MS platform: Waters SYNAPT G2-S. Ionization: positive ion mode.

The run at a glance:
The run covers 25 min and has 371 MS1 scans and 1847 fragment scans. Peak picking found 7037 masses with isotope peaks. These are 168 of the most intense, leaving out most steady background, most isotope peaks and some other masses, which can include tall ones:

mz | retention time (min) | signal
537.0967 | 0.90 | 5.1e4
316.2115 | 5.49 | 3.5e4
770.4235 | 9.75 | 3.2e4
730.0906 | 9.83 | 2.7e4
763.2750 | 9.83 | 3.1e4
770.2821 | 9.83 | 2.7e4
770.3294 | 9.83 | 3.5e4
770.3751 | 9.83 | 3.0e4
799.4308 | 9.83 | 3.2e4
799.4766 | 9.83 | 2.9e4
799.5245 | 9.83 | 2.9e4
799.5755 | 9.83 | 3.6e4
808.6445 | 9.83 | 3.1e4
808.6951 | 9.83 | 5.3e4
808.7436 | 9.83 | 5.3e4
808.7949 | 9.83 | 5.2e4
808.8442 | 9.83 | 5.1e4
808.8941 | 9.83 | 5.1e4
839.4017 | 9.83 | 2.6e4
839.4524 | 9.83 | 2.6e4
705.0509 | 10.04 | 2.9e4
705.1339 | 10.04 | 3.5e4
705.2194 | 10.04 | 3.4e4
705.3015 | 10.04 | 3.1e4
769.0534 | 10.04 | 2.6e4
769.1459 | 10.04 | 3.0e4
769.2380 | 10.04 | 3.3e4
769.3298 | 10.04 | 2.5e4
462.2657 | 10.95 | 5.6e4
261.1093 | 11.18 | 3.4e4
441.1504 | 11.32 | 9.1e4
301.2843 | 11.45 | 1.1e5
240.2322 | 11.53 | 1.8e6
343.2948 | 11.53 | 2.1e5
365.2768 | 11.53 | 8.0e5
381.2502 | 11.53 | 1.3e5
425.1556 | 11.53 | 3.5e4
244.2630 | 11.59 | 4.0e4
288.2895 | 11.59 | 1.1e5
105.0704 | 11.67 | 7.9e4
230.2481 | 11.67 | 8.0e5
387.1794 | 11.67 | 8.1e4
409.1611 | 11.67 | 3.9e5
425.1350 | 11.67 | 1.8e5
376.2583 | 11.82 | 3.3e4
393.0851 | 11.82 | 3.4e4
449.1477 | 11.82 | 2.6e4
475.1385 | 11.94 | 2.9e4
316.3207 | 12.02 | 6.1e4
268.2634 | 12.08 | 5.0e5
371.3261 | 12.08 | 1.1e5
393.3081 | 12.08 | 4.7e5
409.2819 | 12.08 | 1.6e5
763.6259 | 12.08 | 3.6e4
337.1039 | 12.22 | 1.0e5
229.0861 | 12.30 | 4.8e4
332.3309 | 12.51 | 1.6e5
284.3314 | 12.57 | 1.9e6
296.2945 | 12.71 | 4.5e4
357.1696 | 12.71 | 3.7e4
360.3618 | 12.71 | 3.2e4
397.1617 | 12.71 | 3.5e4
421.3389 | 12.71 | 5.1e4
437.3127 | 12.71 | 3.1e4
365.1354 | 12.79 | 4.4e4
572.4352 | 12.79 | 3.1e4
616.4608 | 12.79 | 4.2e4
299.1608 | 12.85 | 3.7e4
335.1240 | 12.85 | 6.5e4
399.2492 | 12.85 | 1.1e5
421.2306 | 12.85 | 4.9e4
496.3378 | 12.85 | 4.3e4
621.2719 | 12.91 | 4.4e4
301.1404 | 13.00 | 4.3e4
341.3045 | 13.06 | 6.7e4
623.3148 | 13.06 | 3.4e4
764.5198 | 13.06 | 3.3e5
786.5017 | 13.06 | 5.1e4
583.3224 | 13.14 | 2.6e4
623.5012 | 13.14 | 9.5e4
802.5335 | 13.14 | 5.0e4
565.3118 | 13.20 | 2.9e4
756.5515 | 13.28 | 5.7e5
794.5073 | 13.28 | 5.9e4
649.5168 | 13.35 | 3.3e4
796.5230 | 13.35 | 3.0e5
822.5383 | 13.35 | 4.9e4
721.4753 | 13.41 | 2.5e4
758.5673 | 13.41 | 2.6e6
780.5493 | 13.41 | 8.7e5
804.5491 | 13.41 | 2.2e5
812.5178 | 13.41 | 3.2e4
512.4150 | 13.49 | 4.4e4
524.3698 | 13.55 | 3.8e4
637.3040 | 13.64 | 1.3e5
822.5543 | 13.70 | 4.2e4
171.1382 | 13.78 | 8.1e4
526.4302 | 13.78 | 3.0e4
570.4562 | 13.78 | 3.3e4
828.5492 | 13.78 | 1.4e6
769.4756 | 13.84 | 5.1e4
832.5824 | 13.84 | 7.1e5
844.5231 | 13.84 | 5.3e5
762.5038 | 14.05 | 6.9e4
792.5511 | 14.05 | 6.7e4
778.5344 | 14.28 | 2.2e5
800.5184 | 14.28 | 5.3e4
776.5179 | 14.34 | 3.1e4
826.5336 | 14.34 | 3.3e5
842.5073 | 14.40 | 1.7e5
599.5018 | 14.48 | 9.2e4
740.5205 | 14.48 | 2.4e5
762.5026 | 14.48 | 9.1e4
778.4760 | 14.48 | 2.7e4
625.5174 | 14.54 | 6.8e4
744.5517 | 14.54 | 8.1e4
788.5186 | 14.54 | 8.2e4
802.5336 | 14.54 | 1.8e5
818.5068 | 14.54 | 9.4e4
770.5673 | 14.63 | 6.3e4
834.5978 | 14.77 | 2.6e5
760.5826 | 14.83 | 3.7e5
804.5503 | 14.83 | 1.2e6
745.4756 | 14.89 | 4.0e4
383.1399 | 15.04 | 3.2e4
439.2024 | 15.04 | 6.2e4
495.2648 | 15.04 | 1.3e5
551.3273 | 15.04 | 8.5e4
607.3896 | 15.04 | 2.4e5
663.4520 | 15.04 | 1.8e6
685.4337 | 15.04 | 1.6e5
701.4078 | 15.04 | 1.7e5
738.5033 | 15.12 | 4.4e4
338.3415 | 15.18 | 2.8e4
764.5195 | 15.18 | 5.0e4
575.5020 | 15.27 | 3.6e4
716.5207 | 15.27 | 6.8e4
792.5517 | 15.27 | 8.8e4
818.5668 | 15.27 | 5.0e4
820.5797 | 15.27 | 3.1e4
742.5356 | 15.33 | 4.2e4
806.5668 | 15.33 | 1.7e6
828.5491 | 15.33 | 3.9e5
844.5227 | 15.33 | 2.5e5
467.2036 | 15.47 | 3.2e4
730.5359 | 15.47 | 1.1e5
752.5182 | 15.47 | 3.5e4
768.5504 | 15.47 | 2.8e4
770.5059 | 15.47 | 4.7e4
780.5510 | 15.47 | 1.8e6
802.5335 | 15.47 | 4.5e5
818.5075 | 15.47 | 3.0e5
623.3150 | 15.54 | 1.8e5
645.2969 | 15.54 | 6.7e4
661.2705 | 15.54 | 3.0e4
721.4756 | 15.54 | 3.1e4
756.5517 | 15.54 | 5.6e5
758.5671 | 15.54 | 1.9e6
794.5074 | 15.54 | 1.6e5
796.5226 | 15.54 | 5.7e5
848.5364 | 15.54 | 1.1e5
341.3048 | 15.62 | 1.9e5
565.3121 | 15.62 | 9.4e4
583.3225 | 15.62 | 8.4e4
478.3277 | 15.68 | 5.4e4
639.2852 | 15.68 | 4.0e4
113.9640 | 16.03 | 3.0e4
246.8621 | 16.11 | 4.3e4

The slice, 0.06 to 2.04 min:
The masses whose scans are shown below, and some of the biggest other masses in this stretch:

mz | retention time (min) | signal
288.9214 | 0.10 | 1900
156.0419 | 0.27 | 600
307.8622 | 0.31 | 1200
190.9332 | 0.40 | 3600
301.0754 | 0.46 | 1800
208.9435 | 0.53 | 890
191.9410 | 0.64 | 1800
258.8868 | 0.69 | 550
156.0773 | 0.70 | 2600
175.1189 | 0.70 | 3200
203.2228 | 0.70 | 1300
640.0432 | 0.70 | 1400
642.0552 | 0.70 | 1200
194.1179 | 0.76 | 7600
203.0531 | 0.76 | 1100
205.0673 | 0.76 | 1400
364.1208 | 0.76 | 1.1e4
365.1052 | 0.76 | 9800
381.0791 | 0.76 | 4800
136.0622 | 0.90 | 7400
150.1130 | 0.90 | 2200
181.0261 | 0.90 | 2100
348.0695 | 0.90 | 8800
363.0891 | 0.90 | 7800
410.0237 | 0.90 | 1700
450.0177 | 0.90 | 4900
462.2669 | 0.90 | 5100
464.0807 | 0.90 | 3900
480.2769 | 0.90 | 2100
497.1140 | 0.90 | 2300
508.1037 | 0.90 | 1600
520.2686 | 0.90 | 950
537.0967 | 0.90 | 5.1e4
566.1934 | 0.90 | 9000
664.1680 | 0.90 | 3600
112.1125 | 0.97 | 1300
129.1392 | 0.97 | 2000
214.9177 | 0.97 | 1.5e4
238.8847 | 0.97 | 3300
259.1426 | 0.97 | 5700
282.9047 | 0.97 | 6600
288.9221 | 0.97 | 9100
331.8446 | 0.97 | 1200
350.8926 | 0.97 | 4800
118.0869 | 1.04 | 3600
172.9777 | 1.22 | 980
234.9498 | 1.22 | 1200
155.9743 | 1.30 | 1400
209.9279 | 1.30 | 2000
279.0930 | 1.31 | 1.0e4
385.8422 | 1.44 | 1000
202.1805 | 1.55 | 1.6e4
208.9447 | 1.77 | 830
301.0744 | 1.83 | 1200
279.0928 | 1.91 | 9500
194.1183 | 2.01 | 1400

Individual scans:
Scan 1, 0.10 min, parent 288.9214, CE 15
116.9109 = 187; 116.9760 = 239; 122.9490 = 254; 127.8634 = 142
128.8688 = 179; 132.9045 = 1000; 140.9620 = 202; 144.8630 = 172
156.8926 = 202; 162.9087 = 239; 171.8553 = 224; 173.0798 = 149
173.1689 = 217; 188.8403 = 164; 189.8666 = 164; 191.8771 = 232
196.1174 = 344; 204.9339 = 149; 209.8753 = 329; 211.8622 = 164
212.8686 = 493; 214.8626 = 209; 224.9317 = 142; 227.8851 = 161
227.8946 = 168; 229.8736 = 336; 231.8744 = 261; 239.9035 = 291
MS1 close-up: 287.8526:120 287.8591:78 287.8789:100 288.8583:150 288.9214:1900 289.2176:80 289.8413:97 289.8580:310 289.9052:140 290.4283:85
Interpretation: Not annotated.

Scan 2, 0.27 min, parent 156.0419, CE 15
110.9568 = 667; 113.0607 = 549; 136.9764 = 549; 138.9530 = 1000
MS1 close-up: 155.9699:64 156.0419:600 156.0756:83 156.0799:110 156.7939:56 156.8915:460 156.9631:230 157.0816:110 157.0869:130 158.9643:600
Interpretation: Tentative composition C3H11NO4P+. Much of the strong signal is not assigned to this ion. The spectrum may be mixed.

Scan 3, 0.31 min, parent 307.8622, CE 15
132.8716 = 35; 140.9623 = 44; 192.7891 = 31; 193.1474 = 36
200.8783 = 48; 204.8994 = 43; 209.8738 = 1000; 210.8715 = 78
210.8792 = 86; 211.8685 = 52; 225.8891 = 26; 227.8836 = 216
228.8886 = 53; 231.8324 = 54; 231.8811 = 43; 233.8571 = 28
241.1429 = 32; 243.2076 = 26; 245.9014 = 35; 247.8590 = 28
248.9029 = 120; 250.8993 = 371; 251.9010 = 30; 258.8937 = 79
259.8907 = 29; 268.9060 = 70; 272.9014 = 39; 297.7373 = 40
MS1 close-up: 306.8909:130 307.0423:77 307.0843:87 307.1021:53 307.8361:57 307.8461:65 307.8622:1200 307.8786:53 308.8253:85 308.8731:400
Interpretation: Reads as inorganic or metal-containing ion.

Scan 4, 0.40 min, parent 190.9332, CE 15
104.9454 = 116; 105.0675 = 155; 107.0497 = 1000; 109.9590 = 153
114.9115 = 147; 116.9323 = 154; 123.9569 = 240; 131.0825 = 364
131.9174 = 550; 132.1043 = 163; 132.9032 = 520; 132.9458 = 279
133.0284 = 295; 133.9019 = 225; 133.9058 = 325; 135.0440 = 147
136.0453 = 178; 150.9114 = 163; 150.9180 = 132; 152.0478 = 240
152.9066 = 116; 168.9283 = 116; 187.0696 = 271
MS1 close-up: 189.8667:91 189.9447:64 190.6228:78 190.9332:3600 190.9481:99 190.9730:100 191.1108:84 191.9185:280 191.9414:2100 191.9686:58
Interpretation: Neutral losses: C2H2O3 to 116.9323.

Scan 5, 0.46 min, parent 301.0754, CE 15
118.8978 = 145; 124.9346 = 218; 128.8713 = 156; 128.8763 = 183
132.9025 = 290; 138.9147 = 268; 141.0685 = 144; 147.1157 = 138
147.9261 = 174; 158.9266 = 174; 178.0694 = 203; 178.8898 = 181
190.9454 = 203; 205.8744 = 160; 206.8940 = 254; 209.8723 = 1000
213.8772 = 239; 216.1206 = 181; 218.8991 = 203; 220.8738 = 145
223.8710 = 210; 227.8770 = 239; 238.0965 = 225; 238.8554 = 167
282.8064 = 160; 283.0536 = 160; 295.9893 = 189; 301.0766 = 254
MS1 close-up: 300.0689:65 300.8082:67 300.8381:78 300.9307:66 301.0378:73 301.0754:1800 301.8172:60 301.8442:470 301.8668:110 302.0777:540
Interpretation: The ion is C18H15NaOP+. Another ion of the same compound would help confirm this. Much of the strong signal is not assigned to this ion.

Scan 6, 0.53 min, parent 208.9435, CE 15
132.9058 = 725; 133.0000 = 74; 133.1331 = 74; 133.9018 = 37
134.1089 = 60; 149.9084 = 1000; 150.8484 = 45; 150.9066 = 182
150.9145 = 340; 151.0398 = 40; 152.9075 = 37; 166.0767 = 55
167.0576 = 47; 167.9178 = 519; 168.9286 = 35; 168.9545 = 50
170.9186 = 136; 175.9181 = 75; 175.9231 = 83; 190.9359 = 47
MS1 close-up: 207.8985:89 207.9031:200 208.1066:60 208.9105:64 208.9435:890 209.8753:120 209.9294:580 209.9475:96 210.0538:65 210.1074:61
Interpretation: Reads as inorganic or metal-containing ion.

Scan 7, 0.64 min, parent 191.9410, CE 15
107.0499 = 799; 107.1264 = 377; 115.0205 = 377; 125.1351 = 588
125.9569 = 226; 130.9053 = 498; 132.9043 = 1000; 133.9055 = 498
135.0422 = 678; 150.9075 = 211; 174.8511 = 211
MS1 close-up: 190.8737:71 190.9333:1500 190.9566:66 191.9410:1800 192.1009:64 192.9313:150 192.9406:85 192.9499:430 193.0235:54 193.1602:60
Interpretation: Reads as inorganic or metal-containing ion. A better scan would help confirm this.

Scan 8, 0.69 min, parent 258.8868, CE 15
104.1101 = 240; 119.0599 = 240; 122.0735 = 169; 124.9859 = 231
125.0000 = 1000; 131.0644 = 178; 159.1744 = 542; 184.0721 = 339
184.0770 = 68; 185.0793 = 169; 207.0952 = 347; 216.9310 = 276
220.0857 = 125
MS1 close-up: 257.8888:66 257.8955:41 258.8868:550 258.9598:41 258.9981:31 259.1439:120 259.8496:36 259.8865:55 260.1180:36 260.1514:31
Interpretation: Not annotated.

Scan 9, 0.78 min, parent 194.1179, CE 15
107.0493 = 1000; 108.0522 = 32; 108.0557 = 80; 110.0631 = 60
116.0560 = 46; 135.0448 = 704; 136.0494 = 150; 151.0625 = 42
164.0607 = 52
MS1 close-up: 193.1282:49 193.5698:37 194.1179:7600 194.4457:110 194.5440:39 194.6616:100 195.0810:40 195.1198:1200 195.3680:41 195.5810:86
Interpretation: The ion is C11H16NO2+.
Annotated peaks:
  107.0493 C7H7O+ (loss of C4H9NO)
  135.0448 C8H7O2+ (loss of C3H9N)
Chance of each structure:
  (4-carboxyphenyl)methyl-trimethylazanium, C[N+](C)(C)Cc1ccc(C(=O)O)cc1 as [M]+: 14%
  2-phenyl-2-(trimethylazaniumyl)acetate, C[N+](C)(C)C(C(=O)[O-])c1ccccc1 as [M+H]+: 3%
  C[N+](C)(C)CC(=O)c1ccc(O)cc1 as [M]+ (in silico): 3%
  something else: 80%

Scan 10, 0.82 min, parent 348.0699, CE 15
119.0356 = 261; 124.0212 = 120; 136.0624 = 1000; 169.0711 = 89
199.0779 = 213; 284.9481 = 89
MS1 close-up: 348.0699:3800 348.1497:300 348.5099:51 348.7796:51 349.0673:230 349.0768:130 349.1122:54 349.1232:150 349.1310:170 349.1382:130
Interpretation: C10H15N5O7P+; most likely C10H14N5O7P as [M+H]+. No structure assigned.
Annotated peaks:
  119.0356 C5H3N4+
  136.0624 C5H6N5+
Chance of each structure for C10H14N5O7P [M+H]+:
  2'-Adenylic acid, Nc1ncnc2c1ncn2C1OC(CO)C(O)C1OP(=O)(O)O: 28%
  adenosine 5'-monophosphate, Nc1ncnc2c1ncn2C1OC(COP(=O)(O)O)C(O)C1O: 4%
  3'-AMP, Nc1ncnc2c1ncn2C1OC(CO)C(OP(=O)(O)O)C1O: 4%
  something else: 64%

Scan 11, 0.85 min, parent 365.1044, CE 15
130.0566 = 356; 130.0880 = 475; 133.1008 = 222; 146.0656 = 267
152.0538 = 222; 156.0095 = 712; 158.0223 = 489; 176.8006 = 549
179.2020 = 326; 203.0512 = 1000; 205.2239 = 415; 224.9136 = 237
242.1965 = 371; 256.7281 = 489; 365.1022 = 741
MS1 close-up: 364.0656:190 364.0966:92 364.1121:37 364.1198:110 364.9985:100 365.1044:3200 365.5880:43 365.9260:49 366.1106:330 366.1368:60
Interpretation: Neutral losses: C6H10O5 to 203.0512.

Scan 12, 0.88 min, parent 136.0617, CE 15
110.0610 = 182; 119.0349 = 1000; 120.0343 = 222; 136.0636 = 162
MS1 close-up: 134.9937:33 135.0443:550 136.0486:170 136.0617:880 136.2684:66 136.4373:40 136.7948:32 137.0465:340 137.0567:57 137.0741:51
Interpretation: Elutes with scan 10, whose fragments include this mass, so it may be a piece broken off in the ion source. Without that clue: The ion is C5H6N5+.
Annotated peaks:
  119.0349 C5H3N4+ (loss of NH3)
  136.0636 C5H6N5+ precursor

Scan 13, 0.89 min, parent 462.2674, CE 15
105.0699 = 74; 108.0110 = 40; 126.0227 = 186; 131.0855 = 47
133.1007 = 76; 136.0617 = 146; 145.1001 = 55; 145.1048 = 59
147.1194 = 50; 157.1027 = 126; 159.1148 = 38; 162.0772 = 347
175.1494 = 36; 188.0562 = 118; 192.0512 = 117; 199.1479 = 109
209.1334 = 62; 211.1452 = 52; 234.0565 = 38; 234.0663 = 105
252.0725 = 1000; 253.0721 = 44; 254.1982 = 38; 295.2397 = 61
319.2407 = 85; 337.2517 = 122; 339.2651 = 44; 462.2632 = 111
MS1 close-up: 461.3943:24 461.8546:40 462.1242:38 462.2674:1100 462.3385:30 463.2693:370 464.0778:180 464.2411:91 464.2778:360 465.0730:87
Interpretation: Unassigned.

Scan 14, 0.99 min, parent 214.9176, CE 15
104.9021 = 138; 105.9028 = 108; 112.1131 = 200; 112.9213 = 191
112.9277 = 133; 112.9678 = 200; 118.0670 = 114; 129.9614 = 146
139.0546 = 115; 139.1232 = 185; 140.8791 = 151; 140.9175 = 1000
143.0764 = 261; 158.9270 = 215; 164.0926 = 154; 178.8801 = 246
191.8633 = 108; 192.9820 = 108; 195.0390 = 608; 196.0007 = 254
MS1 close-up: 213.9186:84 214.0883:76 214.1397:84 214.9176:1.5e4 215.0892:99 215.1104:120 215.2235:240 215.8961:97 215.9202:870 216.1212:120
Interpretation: Neutral losses: C2H2O3 to 140.9175.

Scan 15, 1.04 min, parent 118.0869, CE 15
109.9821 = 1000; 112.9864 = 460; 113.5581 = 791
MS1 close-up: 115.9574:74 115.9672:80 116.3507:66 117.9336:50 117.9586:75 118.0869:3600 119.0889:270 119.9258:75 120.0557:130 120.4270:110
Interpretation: Tentative composition C5H12NO2+. A better scan would help confirm this. Much of the strong signal is not assigned to this ion.

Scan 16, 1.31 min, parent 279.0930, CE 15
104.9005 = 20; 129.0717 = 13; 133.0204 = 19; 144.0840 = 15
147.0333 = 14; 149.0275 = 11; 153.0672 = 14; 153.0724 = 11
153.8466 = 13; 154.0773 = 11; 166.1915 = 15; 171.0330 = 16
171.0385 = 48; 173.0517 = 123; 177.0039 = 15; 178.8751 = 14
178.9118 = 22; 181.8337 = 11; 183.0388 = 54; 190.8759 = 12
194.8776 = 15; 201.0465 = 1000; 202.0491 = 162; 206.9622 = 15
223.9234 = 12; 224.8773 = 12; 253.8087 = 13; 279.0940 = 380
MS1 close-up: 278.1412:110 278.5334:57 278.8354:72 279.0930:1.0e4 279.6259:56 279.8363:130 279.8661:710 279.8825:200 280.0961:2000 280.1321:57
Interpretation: Tentatively Triphenylphosphine oxide, O=P(c1ccccc1)(c1ccccc1)c1ccccc1 (C18H15OP, [M+H]+). A better scan would help confirm this.
Annotated peaks:
  201.0465 C12H10OP+ (loss of C6H6)
  279.0940 C18H16OP+ precursor
Chance of each structure for C18H15OP [M+H]+:
  Triphenylphosphine oxide, O=P(c1ccccc1)(c1ccccc1)c1ccccc1: 58%
  something else: 42%

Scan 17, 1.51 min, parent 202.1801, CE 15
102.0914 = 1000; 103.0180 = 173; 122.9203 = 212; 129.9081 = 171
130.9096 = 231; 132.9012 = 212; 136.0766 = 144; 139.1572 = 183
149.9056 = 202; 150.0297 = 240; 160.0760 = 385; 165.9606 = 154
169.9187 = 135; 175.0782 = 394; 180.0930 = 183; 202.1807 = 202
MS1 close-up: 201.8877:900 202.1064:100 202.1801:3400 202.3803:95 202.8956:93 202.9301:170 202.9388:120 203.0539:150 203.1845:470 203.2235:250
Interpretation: Tentative composition C11H24NO2+. Much of the strong signal is not assigned to this ion.

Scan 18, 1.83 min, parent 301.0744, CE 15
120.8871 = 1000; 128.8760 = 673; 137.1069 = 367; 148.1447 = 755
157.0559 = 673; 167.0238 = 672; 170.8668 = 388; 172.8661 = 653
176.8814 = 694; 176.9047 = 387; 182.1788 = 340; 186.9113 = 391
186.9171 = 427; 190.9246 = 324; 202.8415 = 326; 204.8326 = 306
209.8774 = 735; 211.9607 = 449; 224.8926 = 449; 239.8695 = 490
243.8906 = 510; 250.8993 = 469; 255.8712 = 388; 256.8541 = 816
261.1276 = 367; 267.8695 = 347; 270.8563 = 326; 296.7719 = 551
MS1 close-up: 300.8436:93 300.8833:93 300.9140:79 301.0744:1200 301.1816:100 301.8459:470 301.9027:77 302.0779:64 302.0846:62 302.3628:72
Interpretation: The ion is C18H15NaOP+. Another ion of the same compound would help confirm this. Much of the strong signal is not assigned to this ion.

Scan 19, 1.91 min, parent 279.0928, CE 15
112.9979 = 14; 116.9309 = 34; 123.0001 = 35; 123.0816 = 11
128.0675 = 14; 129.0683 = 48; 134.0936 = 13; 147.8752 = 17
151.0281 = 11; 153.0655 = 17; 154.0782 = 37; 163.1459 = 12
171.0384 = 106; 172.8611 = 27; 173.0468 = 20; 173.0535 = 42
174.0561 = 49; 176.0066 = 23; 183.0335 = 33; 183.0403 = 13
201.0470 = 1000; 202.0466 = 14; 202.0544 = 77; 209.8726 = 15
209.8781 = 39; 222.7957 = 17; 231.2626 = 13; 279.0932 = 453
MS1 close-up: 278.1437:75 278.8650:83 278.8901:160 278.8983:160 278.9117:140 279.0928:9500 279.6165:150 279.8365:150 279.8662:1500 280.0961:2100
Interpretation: Tentatively Triphenylphosphine oxide, O=P(c1ccccc1)(c1ccccc1)c1ccccc1 (C18H15OP, [M+H]+). A better scan would help confirm this.
Annotated peaks:
  201.0470 C12H10OP+ (loss of C6H6)
  279.0932 C18H16OP+ precursor
Chance of each structure for C18H15OP [M+H]+:
  Triphenylphosphine oxide, O=P(c1ccccc1)(c1ccccc1)c1ccccc1: 58%
  2-diphenylphosphanylphenol, Oc1ccccc1P(c1ccccc1)c1ccccc1: 4%
  something else: 38%

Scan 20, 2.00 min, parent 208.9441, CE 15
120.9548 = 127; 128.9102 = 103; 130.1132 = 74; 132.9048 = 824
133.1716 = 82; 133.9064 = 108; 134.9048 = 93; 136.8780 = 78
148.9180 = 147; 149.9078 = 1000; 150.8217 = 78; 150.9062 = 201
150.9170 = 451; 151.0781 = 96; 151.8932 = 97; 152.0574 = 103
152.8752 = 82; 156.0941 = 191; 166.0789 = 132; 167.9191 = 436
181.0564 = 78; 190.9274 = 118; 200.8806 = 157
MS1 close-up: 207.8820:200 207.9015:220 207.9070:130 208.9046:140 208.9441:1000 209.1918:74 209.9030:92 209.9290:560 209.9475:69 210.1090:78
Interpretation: Reads as inorganic or metal-containing ion.

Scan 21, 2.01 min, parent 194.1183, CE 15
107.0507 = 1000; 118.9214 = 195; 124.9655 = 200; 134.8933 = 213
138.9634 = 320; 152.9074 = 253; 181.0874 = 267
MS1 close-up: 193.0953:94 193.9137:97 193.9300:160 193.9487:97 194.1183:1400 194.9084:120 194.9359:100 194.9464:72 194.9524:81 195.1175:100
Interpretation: Tentative composition C11H16NO2+. A better scan would help confirm this. Much of the strong signal is not assigned to this ion.

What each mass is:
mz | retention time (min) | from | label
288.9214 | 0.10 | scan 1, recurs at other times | no label (perhaps background, or a peak's tail)
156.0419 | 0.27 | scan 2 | tentatively C3H11NO4P+ (the spectrum may be mixed)
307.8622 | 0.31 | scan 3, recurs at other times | probably an inorganic or metal-containing ion (perhaps background, or a peak's tail)
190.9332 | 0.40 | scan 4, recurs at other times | no label (perhaps background, or a peak's tail)
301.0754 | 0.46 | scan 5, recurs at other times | probably C18H15NaOP+ (the spectrum may be mixed) (perhaps background, or a peak's tail)
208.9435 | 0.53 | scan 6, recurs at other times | probably an inorganic or metal-containing ion (perhaps background, or a peak's tail)
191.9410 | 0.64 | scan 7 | probably an inorganic or metal-containing ion
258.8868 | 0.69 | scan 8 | no label
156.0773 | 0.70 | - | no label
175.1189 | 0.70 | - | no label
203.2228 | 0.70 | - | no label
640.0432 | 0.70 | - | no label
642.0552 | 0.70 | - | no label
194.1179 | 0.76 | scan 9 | C11H16NO2+
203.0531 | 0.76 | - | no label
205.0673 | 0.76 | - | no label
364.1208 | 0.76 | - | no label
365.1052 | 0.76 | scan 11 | no label
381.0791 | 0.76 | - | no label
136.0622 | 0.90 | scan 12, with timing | C5H6N5+, probably an in-source fragment of the molecule that gives 348.0695 (C10H14N5O7P)
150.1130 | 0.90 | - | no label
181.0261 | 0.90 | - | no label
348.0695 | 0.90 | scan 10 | probably C10H14N5O7P [M+H]+
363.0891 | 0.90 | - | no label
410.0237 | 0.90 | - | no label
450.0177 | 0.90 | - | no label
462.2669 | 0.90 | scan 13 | no label
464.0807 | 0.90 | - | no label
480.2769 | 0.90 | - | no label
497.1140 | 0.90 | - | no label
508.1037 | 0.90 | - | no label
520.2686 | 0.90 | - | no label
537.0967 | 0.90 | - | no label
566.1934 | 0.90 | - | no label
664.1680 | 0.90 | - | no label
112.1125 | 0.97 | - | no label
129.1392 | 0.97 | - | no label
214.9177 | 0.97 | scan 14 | no label
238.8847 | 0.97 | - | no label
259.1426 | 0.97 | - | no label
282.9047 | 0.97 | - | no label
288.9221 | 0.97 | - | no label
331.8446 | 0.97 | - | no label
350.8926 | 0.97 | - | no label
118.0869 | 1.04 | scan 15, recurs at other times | tentatively C5H12NO2+ (the spectrum may be mixed) (perhaps background, or a peak's tail)
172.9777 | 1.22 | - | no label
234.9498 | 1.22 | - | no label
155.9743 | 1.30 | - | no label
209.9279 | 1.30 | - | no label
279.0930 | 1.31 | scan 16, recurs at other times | tentatively Triphenylphosphine oxide, C18H15OP [M+H]+, usually a lab contaminant (perhaps background, or a peak's tail)
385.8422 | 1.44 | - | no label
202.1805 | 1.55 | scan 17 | tentatively C11H24NO2+ (the spectrum may be mixed)
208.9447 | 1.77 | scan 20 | probably an inorganic or metal-containing ion
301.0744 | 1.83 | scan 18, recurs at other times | probably C18H15NaOP+ (the spectrum may be mixed) (perhaps background, or a peak's tail)
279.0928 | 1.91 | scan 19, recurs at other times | tentatively Triphenylphosphine oxide, C18H15OP [M+H]+, usually a lab contaminant (perhaps background, or a peak's tail)
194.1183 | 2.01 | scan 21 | tentatively C11H16NO2+ (the spectrum may be mixed)

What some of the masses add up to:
- At 0.90 min, 2 masses probably come from one molecule, C10H14N5O7P: 348.0695 [M+H]+ and 136.0622 fragment.